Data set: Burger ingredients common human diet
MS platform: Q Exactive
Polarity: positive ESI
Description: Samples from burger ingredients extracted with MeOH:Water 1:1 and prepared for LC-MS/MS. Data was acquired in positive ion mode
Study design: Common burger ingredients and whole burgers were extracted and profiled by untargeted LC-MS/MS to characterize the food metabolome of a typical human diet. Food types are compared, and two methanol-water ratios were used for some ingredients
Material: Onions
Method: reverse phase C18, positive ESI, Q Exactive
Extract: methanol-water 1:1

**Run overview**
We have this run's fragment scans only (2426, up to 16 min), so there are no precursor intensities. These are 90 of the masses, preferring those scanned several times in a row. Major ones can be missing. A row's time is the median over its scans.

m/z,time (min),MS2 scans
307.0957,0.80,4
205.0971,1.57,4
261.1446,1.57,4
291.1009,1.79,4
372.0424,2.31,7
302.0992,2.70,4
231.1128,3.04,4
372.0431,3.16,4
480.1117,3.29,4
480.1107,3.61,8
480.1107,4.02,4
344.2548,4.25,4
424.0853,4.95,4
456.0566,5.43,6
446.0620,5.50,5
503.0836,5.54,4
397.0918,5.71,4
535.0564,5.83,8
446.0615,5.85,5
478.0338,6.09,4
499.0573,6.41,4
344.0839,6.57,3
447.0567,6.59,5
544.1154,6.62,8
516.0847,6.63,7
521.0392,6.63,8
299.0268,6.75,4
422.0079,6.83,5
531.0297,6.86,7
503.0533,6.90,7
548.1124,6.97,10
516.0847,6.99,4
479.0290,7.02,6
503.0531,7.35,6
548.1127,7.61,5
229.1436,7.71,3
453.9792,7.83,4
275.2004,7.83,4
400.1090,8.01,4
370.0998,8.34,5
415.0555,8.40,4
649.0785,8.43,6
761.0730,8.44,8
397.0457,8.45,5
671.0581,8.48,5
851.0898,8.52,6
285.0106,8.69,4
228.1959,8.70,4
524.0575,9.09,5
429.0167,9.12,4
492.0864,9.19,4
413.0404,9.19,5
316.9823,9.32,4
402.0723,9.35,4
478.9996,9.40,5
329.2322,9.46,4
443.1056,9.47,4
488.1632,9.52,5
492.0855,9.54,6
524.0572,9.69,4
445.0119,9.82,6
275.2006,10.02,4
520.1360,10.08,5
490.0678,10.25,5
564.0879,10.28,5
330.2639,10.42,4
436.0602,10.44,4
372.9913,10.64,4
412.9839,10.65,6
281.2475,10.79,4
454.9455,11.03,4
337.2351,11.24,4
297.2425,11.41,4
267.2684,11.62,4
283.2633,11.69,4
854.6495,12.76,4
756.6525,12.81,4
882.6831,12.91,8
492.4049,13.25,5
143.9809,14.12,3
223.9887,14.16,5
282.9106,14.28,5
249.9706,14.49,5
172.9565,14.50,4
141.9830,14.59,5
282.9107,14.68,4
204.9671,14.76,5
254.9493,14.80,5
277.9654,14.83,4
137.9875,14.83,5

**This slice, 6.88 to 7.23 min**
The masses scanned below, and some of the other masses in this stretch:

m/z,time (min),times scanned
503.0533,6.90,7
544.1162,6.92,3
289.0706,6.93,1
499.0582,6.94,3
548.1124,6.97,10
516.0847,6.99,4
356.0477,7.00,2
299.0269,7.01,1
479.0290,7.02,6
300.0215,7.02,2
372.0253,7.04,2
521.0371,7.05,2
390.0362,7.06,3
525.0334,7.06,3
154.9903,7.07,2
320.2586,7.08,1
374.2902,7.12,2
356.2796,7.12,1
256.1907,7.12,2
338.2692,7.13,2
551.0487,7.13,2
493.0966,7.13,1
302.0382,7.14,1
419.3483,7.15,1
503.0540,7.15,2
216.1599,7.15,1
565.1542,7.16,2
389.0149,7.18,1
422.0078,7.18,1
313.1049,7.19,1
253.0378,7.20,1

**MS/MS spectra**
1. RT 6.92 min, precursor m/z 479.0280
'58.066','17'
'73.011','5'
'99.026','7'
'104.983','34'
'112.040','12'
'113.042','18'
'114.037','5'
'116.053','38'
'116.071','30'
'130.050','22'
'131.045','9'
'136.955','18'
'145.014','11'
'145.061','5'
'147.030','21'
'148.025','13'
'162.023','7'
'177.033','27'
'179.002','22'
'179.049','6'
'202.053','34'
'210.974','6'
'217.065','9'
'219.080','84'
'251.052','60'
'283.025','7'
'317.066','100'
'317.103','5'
Small ions: 145.061 C5H9N2O3+, 130.050 C5H8NO3+, 116.071 C5H10NO2+, 112.040 C5H6NO2+, 58.066 C3H8N+.

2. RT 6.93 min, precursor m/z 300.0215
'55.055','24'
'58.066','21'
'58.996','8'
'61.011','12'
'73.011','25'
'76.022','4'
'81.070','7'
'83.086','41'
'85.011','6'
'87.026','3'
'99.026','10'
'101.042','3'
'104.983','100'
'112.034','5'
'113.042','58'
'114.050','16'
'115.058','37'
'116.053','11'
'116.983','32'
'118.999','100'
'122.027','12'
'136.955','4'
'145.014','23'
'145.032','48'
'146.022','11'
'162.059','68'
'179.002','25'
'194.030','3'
Small ions: 83.086 C6H11+, 81.070 C6H9+, 58.066 C3H8N+, 55.055 C4H7+. Candidate ion formulas, none certain: C8H14NO7S2+, score 0.27.

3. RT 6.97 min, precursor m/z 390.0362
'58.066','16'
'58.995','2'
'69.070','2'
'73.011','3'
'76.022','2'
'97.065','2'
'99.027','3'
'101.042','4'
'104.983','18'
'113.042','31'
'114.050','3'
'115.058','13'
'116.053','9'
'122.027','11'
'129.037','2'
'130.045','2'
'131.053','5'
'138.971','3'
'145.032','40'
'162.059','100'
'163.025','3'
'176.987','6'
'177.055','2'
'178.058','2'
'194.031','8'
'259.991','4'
Small ions: 58.066 C3H8N+.

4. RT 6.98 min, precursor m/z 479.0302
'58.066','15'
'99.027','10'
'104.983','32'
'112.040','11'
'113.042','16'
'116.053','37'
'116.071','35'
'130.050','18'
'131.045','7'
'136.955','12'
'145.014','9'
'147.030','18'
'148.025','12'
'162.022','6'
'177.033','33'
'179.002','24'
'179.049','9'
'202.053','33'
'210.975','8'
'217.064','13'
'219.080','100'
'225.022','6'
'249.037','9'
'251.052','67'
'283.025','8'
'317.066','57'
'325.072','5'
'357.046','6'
Small ions: 145.014 C5H5O5+, 130.050 C5H8NO3+, 116.071 C5H10NO2+, 112.040 C5H6NO2+, 58.066 C3H8N+.

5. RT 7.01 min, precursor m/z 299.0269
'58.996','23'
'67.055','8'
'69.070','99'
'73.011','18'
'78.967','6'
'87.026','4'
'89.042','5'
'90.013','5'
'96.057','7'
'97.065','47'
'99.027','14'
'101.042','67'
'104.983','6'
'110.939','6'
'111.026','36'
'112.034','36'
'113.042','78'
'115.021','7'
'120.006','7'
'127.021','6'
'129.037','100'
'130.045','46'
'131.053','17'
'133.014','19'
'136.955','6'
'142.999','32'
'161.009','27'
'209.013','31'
Candidate ion formulas, none certain: C10H11N4O3S2+, score 0.73. Top candidate: [M+H]+ of C10H10N4O3S2. Assuming C10H11N4O3S2+: assigned product ions: 209.013 C7H5N4O2S+, 142.999 C6H7S2+, 129.037 C6H9OS+, 127.021 C6H7OS+, 115.021 C5H7OS+, 113.042 C6H9S+, 111.026 C6H7S+, 104.983 C3H5S2+, 99.027 C5H7S+, 97.065 C6H9O+, 87.026 C4H7S+, 78.967 CH3S2+, 73.011 C3H5S+, 67.055 C5H7+, 58.996 C2H3S+.

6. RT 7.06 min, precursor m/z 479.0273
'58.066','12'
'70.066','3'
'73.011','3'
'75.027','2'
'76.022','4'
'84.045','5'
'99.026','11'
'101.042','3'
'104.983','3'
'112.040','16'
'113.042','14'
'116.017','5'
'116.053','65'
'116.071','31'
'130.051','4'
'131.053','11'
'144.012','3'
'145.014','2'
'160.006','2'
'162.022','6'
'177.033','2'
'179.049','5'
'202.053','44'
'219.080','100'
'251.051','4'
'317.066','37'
Small ions: 116.071 C5H10NO2+, 112.040 C5H6NO2+, 84.045 C4H6NO+, 58.066 C3H8N+.

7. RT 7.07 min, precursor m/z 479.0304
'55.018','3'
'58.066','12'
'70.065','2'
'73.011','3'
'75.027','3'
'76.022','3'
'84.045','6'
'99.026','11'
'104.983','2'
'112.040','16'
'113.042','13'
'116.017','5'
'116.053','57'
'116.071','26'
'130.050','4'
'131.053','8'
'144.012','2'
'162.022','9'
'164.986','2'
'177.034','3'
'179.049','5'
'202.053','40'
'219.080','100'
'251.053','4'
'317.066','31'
Small ions: 116.071 C5H10NO2+, 112.040 C5H6NO2+, 84.045 C4H6NO+, 58.066 C3H8N+.

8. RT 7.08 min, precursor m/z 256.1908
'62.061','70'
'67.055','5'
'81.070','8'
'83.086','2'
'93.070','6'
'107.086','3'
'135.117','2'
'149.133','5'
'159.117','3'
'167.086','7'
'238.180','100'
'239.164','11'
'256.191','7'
Composition C14H26NO3+; not identified further.
Peak assignments: 62.061: C2H8NO+; 67.055: C5H7+; 81.070: C6H9+; 93.070: C7H9+; 149.133: C11H17+; 238.180: C14H24NO2+; 239.164: C14H23O3+; 256.191: C14H26NO3+ precursor

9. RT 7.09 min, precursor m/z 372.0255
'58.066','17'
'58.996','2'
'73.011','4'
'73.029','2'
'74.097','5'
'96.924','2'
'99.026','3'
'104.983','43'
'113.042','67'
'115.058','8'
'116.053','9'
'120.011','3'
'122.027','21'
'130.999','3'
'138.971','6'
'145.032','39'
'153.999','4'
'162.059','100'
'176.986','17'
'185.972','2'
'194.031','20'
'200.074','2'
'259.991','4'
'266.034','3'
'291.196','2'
Small ions: 74.097 C4H12N+, 58.066 C3H8N+.

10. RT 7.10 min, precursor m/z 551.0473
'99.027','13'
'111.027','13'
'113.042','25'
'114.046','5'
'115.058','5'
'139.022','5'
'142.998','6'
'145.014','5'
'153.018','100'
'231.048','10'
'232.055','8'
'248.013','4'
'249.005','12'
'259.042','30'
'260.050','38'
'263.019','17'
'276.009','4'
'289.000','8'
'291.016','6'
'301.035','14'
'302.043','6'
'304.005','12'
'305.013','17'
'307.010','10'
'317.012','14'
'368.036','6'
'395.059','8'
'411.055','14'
Small ions: 142.998 C5H3O5+. Candidate ion formulas, none certain: C21H20NaO14S+, score 0.41.

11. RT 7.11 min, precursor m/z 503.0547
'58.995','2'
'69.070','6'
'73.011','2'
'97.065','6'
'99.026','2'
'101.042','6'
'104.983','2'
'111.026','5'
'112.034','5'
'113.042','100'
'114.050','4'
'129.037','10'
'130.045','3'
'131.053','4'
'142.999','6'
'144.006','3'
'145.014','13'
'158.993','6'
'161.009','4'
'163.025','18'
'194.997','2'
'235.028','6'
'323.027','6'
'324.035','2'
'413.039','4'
Small ions: 97.065 C6H9O+, 69.070 C5H9+. Candidate ion formulas, none certain: C20H20N2NaO8S2+, score 0.10.

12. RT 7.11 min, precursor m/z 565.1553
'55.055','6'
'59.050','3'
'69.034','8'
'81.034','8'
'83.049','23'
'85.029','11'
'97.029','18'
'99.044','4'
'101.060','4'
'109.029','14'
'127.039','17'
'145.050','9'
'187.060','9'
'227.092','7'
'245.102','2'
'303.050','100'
Composition C26H29O14+; not identified further.
Peak assignments: 55.055: C4H7+; 69.034: C4H5O+; 81.034: C5H5O+; 83.049: C5H7O+; 85.029: C4H5O2+; 97.029: C5H5O2+; 101.060: C5H9O2+; 109.029: C6H5O2+; 127.039: C6H7O3+; 145.050: C6H9O4+; 187.060: C8H11O5+; 227.092: C11H15O5+; 303.050: C15H11O7+

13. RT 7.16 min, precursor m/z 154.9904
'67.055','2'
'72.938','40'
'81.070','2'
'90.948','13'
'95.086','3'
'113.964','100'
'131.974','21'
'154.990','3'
Reads as inorganic or metal-containing ion.

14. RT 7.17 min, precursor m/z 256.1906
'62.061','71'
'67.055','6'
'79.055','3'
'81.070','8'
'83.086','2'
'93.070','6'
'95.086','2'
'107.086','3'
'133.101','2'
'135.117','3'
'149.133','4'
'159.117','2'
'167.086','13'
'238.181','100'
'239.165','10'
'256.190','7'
Composition C14H26NO3+; not identified further.
Peak assignments: 62.061: C2H8NO+; 67.055: C5H7+; 81.070: C6H9+; 93.070: C7H9+; 238.181: C14H24NO2+; 239.165: C14H23O3+; 256.190: C14H26NO3+ precursor

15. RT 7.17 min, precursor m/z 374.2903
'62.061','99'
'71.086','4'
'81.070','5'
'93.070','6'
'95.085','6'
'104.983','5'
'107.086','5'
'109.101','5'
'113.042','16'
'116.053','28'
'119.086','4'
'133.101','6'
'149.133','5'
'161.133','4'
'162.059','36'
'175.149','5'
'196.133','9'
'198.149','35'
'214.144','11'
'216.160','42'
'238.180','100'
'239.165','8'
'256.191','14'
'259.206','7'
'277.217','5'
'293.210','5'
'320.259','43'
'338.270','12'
Composition C20H40NO5+; not identified further.
Peak assignments: 62.061: C2H8NO+; 71.086: C5H11+; 81.070: C6H9+; 93.070: C7H9+; 95.085: C7H11+; 104.983: C2HO5+; 107.086: C8H11+; 109.101: C8H13+; 119.086: C9H11+; 133.101: C10H13+; 149.133: C11H17+; 161.133: C12H17+; 175.149: C13H19+; 196.133: C11H18NO2+; 198.149: C11H20NO2+; 214.144: C11H20NO3+; 216.160: C11H22NO3+; 256.191: C14H26NO3+; 259.206: C18H27O+; 277.217: C18H29O2+; 293.210: C18H29O3+; 320.259: C20H34NO2+; 338.270: C20H36NO3+

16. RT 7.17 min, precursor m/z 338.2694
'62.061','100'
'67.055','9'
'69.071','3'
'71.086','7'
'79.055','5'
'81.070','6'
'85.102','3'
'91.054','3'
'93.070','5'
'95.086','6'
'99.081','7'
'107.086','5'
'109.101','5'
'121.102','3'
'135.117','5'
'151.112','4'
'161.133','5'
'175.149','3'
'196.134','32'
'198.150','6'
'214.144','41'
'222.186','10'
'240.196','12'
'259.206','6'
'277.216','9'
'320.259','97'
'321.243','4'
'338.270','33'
Composition C20H36NO3+; not identified further.
Peak assignments: 62.061: C2H8NO+; 67.055: C5H7+; 71.086: C5H11+; 79.055: C6H7+; 81.070: C6H9+; 93.070: C7H9+; 95.086: C7H11+; 99.081: C6H11O+; 107.086: C8H11+; 109.101: C8H13+; 135.117: C10H15+; 151.112: C10H15O+; 161.133: C12H17+; 196.134: C11H18NO2+; 198.150: C11H20NO2+; 214.144: C11H20NO3+; 222.186: C14H24NO+; 240.196: C14H26NO2+; 259.206: C18H27O+; 277.216: C18H29O2+; 320.259: C20H34NO2+; 321.243: C20H33O3+; 338.270: C20H36NO3+ precursor

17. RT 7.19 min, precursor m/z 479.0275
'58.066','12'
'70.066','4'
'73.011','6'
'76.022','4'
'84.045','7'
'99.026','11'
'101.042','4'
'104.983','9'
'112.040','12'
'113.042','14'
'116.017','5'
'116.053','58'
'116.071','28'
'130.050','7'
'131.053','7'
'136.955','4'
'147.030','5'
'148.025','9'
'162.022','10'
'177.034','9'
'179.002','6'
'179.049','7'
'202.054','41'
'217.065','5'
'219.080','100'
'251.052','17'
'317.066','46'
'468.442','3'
Small ions: 130.050 C5H8NO3+, 116.071 C5H10NO2+, 112.040 C5H6NO2+, 84.045 C4H6NO+, 58.066 C3H8N+.

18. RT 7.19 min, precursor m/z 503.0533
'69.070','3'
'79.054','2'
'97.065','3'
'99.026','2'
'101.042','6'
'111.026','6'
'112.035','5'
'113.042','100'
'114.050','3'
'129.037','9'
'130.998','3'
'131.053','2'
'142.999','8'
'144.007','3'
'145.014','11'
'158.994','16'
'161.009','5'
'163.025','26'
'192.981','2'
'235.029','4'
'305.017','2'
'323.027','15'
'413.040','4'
Candidate ion formulas, none certain: C17H19N4O10S2+, score 0.08.

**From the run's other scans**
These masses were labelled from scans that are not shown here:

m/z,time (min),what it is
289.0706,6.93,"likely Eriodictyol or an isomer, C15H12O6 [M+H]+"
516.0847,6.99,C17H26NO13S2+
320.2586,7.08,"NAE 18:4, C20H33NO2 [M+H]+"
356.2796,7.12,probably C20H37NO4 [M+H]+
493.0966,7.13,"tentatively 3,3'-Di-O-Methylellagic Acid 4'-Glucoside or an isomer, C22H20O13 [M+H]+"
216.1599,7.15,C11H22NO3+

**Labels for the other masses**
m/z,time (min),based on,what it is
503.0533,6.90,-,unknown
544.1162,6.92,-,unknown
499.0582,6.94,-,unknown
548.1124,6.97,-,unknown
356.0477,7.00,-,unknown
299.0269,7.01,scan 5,unknown
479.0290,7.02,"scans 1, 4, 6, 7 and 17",unknown
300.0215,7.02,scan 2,unknown
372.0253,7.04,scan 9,unknown
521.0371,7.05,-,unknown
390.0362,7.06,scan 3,unknown
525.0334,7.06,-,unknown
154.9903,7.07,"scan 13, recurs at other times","probably an inorganic or metal-containing ion (perhaps background, or a peak's tail)"
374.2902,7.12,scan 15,C20H40NO5+
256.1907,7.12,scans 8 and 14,C14H26NO3+
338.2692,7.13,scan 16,C20H36NO3+
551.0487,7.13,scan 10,unknown
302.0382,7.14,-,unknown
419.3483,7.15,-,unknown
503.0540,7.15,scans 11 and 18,unknown
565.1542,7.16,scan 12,C26H29O14+
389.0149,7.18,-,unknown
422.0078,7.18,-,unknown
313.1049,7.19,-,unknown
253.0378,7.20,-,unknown